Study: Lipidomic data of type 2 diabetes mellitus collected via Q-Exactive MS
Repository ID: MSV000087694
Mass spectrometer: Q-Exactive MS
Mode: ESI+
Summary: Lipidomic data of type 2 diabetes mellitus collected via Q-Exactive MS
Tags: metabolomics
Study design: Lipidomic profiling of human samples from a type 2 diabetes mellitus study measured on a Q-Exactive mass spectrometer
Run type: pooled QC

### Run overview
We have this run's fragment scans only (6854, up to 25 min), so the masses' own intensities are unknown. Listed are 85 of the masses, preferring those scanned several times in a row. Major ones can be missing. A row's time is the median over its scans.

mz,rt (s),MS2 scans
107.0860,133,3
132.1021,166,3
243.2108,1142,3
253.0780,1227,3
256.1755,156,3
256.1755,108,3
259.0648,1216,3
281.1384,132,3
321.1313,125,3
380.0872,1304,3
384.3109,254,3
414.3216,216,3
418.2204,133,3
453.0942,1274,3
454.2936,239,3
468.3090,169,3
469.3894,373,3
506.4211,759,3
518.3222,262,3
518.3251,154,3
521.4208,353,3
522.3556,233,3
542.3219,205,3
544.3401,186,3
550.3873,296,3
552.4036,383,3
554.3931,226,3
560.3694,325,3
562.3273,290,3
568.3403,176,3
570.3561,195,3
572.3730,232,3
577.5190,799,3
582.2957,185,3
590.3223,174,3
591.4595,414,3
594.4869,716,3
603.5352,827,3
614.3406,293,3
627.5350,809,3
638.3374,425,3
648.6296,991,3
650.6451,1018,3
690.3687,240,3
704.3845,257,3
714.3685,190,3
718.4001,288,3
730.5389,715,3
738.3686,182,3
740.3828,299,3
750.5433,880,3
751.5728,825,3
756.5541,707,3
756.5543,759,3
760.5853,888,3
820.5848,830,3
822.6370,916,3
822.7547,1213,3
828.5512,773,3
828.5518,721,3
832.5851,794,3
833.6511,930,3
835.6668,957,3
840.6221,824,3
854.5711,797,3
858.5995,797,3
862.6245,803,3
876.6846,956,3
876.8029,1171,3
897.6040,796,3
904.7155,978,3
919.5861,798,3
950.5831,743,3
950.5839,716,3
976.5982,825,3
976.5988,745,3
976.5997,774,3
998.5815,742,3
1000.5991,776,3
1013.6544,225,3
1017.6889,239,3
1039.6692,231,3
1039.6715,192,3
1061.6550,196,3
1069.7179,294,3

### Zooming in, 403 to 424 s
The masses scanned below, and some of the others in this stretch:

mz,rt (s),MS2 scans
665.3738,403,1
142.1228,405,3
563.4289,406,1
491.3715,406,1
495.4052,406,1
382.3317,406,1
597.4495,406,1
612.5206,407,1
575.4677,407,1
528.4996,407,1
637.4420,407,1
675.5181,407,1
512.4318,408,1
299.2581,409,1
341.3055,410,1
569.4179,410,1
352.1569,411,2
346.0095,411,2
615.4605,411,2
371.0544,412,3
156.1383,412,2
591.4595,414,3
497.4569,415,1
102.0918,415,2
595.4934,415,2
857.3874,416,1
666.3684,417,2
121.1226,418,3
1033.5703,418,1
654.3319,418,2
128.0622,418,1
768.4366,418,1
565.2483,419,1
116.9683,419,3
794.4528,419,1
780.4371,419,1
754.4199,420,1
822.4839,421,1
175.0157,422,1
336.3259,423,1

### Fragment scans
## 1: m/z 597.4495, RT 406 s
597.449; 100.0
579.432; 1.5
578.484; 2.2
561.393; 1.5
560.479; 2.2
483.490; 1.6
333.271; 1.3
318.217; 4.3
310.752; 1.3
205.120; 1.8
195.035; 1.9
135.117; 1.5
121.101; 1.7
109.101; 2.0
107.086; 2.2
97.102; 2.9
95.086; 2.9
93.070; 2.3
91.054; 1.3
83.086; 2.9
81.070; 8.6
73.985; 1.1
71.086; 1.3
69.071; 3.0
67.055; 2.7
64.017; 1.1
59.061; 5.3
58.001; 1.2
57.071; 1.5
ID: The ion is C36H62NaO5+. Another ion of the same compound would help confirm this. Confidence 0.92.
Assigned peaks: 57.071: C4H9+; 67.055: C5H7+; 69.071: C5H9+; 71.086: C5H11+; 81.070: C6H9+; 83.086: C6H11+; 91.054: C7H7+; 93.070: C7H9+; 95.086: C7H11+; 97.102: C7H13+; 107.086: C8H11+; 109.101: C8H13+; 121.101: C9H13+; 135.117: C10H15+; 205.120: C11H18NaO2+; 597.449: C36H62NaO5+ (precursor)

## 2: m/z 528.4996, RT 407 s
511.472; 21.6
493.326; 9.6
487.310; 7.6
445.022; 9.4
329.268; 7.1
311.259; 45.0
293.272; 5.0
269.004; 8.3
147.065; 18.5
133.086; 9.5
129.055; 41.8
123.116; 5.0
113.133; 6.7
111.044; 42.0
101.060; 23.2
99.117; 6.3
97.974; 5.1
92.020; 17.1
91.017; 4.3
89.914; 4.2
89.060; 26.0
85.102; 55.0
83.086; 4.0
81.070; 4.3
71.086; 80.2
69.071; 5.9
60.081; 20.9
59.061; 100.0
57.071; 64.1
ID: The ion is C32H66NO4+. Confidence 0.95.
Assigned peaks: 57.071: C4H9+; 69.071: C5H9+; 71.086: C5H11+; 81.070: C6H9+; 83.086: C6H11+; 85.102: C6H13+; 99.117: C7H15+; 101.060: C5H9O2+; 111.044: C6H7O2+; 113.133: C8H17+; 123.116: C9H15+; 129.055: C6H9O3+; 147.065: C6H11O4+

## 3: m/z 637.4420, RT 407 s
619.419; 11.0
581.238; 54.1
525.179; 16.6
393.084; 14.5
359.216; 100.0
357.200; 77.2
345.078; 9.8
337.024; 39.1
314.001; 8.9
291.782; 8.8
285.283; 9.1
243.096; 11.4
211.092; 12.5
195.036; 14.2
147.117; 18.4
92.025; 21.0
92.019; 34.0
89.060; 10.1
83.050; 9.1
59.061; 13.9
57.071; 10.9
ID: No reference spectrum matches. Formula: undetermined. Fragments with one fitting formula: 147.117 C11H15+, 92.025 C4H2N3+, 89.060 C4H9O2+, 83.050 C5H7O+.

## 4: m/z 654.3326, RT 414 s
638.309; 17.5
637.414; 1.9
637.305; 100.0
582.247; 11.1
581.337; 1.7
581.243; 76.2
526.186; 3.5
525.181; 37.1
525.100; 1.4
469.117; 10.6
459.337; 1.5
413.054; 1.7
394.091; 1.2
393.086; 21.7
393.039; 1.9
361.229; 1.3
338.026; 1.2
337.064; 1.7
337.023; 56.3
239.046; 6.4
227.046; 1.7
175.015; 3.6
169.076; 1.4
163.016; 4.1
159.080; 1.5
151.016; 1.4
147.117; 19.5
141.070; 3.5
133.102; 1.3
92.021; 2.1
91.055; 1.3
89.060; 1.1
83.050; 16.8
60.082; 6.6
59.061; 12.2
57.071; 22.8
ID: Ion formula probably C33H54NO8P2+.

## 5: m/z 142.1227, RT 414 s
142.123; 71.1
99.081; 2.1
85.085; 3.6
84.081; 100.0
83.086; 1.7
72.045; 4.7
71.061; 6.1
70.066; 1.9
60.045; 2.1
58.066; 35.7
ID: C8H16NO+; most likely C8H15NO as [M+H]+. No structure assigned. Confidence 0.72.
Assigned peaks: 58.066: C3H8N+ loss of C5H8O; 72.045: C3H6NO+ loss of C5H10; 84.081: C5H10N+ loss of C3H6O; 142.123: C8H16NO+ (precursor)

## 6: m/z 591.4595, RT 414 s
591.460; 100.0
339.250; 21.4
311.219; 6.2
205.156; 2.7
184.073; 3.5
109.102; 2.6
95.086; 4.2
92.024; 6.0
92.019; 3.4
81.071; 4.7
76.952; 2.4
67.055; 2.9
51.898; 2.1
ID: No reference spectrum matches. Formula: undetermined. Fragments with one fitting formula: 109.102 C8H13+, 95.086 C7H11+.

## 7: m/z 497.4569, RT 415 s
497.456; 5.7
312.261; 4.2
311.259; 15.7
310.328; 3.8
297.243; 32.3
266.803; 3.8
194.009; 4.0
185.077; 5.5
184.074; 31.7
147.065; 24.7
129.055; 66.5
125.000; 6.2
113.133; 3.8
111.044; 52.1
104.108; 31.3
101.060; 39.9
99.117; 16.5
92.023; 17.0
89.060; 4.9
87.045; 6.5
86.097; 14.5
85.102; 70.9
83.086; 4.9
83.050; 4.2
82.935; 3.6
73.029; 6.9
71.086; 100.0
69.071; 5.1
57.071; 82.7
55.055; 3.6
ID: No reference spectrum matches. Formula: undetermined. Fragments with one fitting formula: 129.055 C6H9O3+, 111.044 C6H7O2+, 104.108 C5H14NO+, 101.060 C5H9O2+, 99.117 C7H15+, 86.097 C5H12N+, 85.102 C6H13+, 73.029 C3H5O2+, 71.086 C5H11+. Possible markers: 104.108 (choline).

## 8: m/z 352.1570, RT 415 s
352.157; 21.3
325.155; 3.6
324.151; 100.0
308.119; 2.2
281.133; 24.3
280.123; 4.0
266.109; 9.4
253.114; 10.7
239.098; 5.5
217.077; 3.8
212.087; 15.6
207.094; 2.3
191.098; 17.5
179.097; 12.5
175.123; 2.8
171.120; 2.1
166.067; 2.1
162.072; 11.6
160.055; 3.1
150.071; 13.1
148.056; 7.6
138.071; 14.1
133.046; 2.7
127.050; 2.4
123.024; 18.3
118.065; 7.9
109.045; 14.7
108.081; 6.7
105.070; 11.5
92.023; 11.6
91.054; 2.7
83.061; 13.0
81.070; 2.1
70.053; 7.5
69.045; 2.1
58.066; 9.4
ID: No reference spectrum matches. Formula: undetermined. Fragments with one fitting formula: 118.065 C8H8N+, 108.081 C7H10N+, 105.070 C8H9+, 83.061 C4H7N2+.

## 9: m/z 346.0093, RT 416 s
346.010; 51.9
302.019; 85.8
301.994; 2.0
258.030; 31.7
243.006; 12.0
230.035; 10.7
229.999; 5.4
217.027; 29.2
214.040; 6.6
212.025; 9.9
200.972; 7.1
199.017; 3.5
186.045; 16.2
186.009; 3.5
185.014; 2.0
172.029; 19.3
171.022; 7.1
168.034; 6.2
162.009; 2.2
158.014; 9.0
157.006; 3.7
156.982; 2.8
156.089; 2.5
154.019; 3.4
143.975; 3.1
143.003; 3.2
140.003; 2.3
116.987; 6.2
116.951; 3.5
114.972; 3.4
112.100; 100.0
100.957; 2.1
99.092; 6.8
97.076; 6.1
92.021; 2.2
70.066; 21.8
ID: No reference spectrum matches. Formula: undetermined. Mass differences fit CO2 to 302.019. Fragments with one fitting formula: 99.092 C5H11N2+, 97.076 C5H9N2+, 70.066 C4H8N+. Possible markers: 70.066 (proline immonium).

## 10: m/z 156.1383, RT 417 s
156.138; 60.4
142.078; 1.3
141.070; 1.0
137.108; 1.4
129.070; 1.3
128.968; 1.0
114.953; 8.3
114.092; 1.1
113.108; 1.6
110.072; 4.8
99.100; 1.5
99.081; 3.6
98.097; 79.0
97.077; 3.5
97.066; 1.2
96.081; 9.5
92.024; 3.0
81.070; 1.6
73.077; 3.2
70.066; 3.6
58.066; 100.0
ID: Tentatively Triacetonamine, CC1(C)CC(=O)CC(C)(C)N1 (C9H17NO, [M+H]+). Confidence 0.66.
Ranked candidates for C9H17NO [M+H]+: 66% Triacetonamine, CC1(C)CC(=O)CC(C)(C)N1; 34% other
Assigned peaks: 58.066: C3H8N+ loss of C6H10O; 96.081: C6H10N+ loss of C3H8O; 98.097: C6H12N+ loss of C3H6O; 156.138: C9H18NO+ (precursor)

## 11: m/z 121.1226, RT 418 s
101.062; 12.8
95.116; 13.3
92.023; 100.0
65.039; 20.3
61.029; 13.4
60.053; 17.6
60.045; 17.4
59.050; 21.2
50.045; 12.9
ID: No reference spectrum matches. Formula: undetermined.

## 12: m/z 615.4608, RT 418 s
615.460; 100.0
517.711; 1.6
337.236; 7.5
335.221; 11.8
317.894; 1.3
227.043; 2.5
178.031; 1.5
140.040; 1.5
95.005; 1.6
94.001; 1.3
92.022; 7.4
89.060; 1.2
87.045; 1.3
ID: Ion formula probably C36H64NaO6+. This scan alone may not settle the call. Confidence 0.69.
Assigned peaks: 335.221: C18H32NaO4+; 337.236: C18H34NaO4+; 615.460: C36H64NaO6+ (precursor)

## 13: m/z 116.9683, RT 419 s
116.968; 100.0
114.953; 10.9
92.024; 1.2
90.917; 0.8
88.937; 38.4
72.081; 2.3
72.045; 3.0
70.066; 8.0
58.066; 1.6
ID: Likely inorganic or metal-containing ion. Confidence 0.80.

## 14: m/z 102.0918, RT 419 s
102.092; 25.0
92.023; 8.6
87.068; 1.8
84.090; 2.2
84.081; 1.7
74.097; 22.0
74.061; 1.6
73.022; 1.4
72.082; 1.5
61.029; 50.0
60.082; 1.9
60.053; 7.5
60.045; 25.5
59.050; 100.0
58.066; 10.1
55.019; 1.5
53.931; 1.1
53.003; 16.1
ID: Ion formula probably C5H12NO+. Possibly formed in the source. Confidence 0.90.
Assigned peaks: 58.066: C3H8N+ loss of C2H4O; 59.050: C3H7O+ loss of C2H5N; 60.045: C2H6NO+ loss of C3H6; 74.097: C4H12N+ loss of CO; 102.092: C5H12NO+ (precursor)

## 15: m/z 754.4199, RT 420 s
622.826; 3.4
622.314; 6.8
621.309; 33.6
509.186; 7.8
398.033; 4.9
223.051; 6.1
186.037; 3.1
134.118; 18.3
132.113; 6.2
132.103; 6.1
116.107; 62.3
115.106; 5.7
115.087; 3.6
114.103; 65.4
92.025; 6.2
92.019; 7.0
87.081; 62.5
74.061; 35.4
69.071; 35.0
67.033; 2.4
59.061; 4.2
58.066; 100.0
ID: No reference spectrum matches. Formula: undetermined. Fragments with one fitting formula: 134.118 C6H16NO2+, 132.103 C6H14NO2+, 116.107 C6H14NO+, 114.103 C5H12N3+, 92.025 C4H2N3+, 87.081 C5H11O+, 74.061 C3H8NO+.

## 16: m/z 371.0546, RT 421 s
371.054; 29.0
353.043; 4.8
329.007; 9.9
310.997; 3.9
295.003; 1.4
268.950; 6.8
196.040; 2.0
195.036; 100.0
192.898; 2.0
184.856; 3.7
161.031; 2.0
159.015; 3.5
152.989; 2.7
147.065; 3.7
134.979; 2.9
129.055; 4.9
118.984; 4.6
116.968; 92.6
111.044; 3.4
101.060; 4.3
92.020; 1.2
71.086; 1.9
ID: Likely metal adduct ion. Confidence 0.78.

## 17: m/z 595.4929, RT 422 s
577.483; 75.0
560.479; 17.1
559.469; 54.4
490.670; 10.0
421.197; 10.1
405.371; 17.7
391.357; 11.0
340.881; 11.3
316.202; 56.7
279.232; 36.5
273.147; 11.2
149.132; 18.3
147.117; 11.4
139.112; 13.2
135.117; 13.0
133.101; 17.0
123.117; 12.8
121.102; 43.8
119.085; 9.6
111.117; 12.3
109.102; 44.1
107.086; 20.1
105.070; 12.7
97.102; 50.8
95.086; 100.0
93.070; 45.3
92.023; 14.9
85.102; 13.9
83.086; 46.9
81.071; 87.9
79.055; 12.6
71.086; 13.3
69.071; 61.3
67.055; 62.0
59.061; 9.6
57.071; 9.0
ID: Ion formula probably C36H67O6+. Confidence 0.88.
Assigned peaks: 57.071: C4H9+; 67.055: C5H7+; 69.071: C5H9+; 71.086: C5H11+; 79.055: C6H7+; 81.071: C6H9+; 83.086: C6H11+; 85.102: C6H13+; 93.070: C7H9+; 95.086: C7H11+; 97.102: C7H13+; 105.070: C8H9+; 107.086: C8H11+; 109.102: C8H13+; 111.117: C8H15+; 119.085: C9H11+; 121.102: C9H13+; 123.117: C9H15+; 133.101: C10H13+; 135.117: C10H15+; 139.112: C9H15O+; 147.117: C11H15+; 149.132: C11H17+; 279.232: C18H31O2+; 577.483: C36H65O5+ loss of H2O

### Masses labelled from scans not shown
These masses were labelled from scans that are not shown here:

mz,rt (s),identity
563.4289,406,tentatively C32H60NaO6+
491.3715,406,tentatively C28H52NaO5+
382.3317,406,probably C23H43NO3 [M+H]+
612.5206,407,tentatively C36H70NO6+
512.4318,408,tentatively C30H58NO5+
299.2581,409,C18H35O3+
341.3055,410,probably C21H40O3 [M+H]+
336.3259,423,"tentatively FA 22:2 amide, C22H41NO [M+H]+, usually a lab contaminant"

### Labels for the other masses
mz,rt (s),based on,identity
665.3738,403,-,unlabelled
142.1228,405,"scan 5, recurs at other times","probably C8H15NO [M+H]+ (perhaps background, or a peak's tail)"
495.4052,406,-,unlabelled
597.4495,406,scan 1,probably C36H62NaO5+
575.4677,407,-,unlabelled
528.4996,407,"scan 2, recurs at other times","C32H66NO4+ (perhaps background, or a peak's tail)"
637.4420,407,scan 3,unlabelled
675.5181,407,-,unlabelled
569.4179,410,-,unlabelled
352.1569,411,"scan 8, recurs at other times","unlabelled (perhaps background, or a peak's tail)"
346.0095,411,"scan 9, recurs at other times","unlabelled (perhaps background, or a peak's tail)"
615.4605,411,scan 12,tentatively C36H64NaO6+
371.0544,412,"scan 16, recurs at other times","probably a metal adduct ion (perhaps background, or a peak's tail)"
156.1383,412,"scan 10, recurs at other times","tentatively Triacetonamine, C9H17NO [M+H]+, usually a lab contaminant (perhaps background, or a peak's tail)"
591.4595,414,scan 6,unlabelled
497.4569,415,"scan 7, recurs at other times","unlabelled (perhaps background, or a peak's tail)"
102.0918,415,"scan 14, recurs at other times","tentatively C5H12NO+ (perhaps background, or a peak's tail)"
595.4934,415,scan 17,tentatively C36H67O6+
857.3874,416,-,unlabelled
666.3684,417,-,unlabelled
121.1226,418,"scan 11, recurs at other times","unlabelled (perhaps background, or a peak's tail)"
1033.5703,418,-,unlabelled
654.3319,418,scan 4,tentatively C33H54NO8P2+
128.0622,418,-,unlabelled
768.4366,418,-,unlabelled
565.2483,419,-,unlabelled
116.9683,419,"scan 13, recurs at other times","probably an inorganic or metal-containing ion (perhaps background, or a peak's tail)"
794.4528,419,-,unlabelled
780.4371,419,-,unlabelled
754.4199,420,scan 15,unlabelled
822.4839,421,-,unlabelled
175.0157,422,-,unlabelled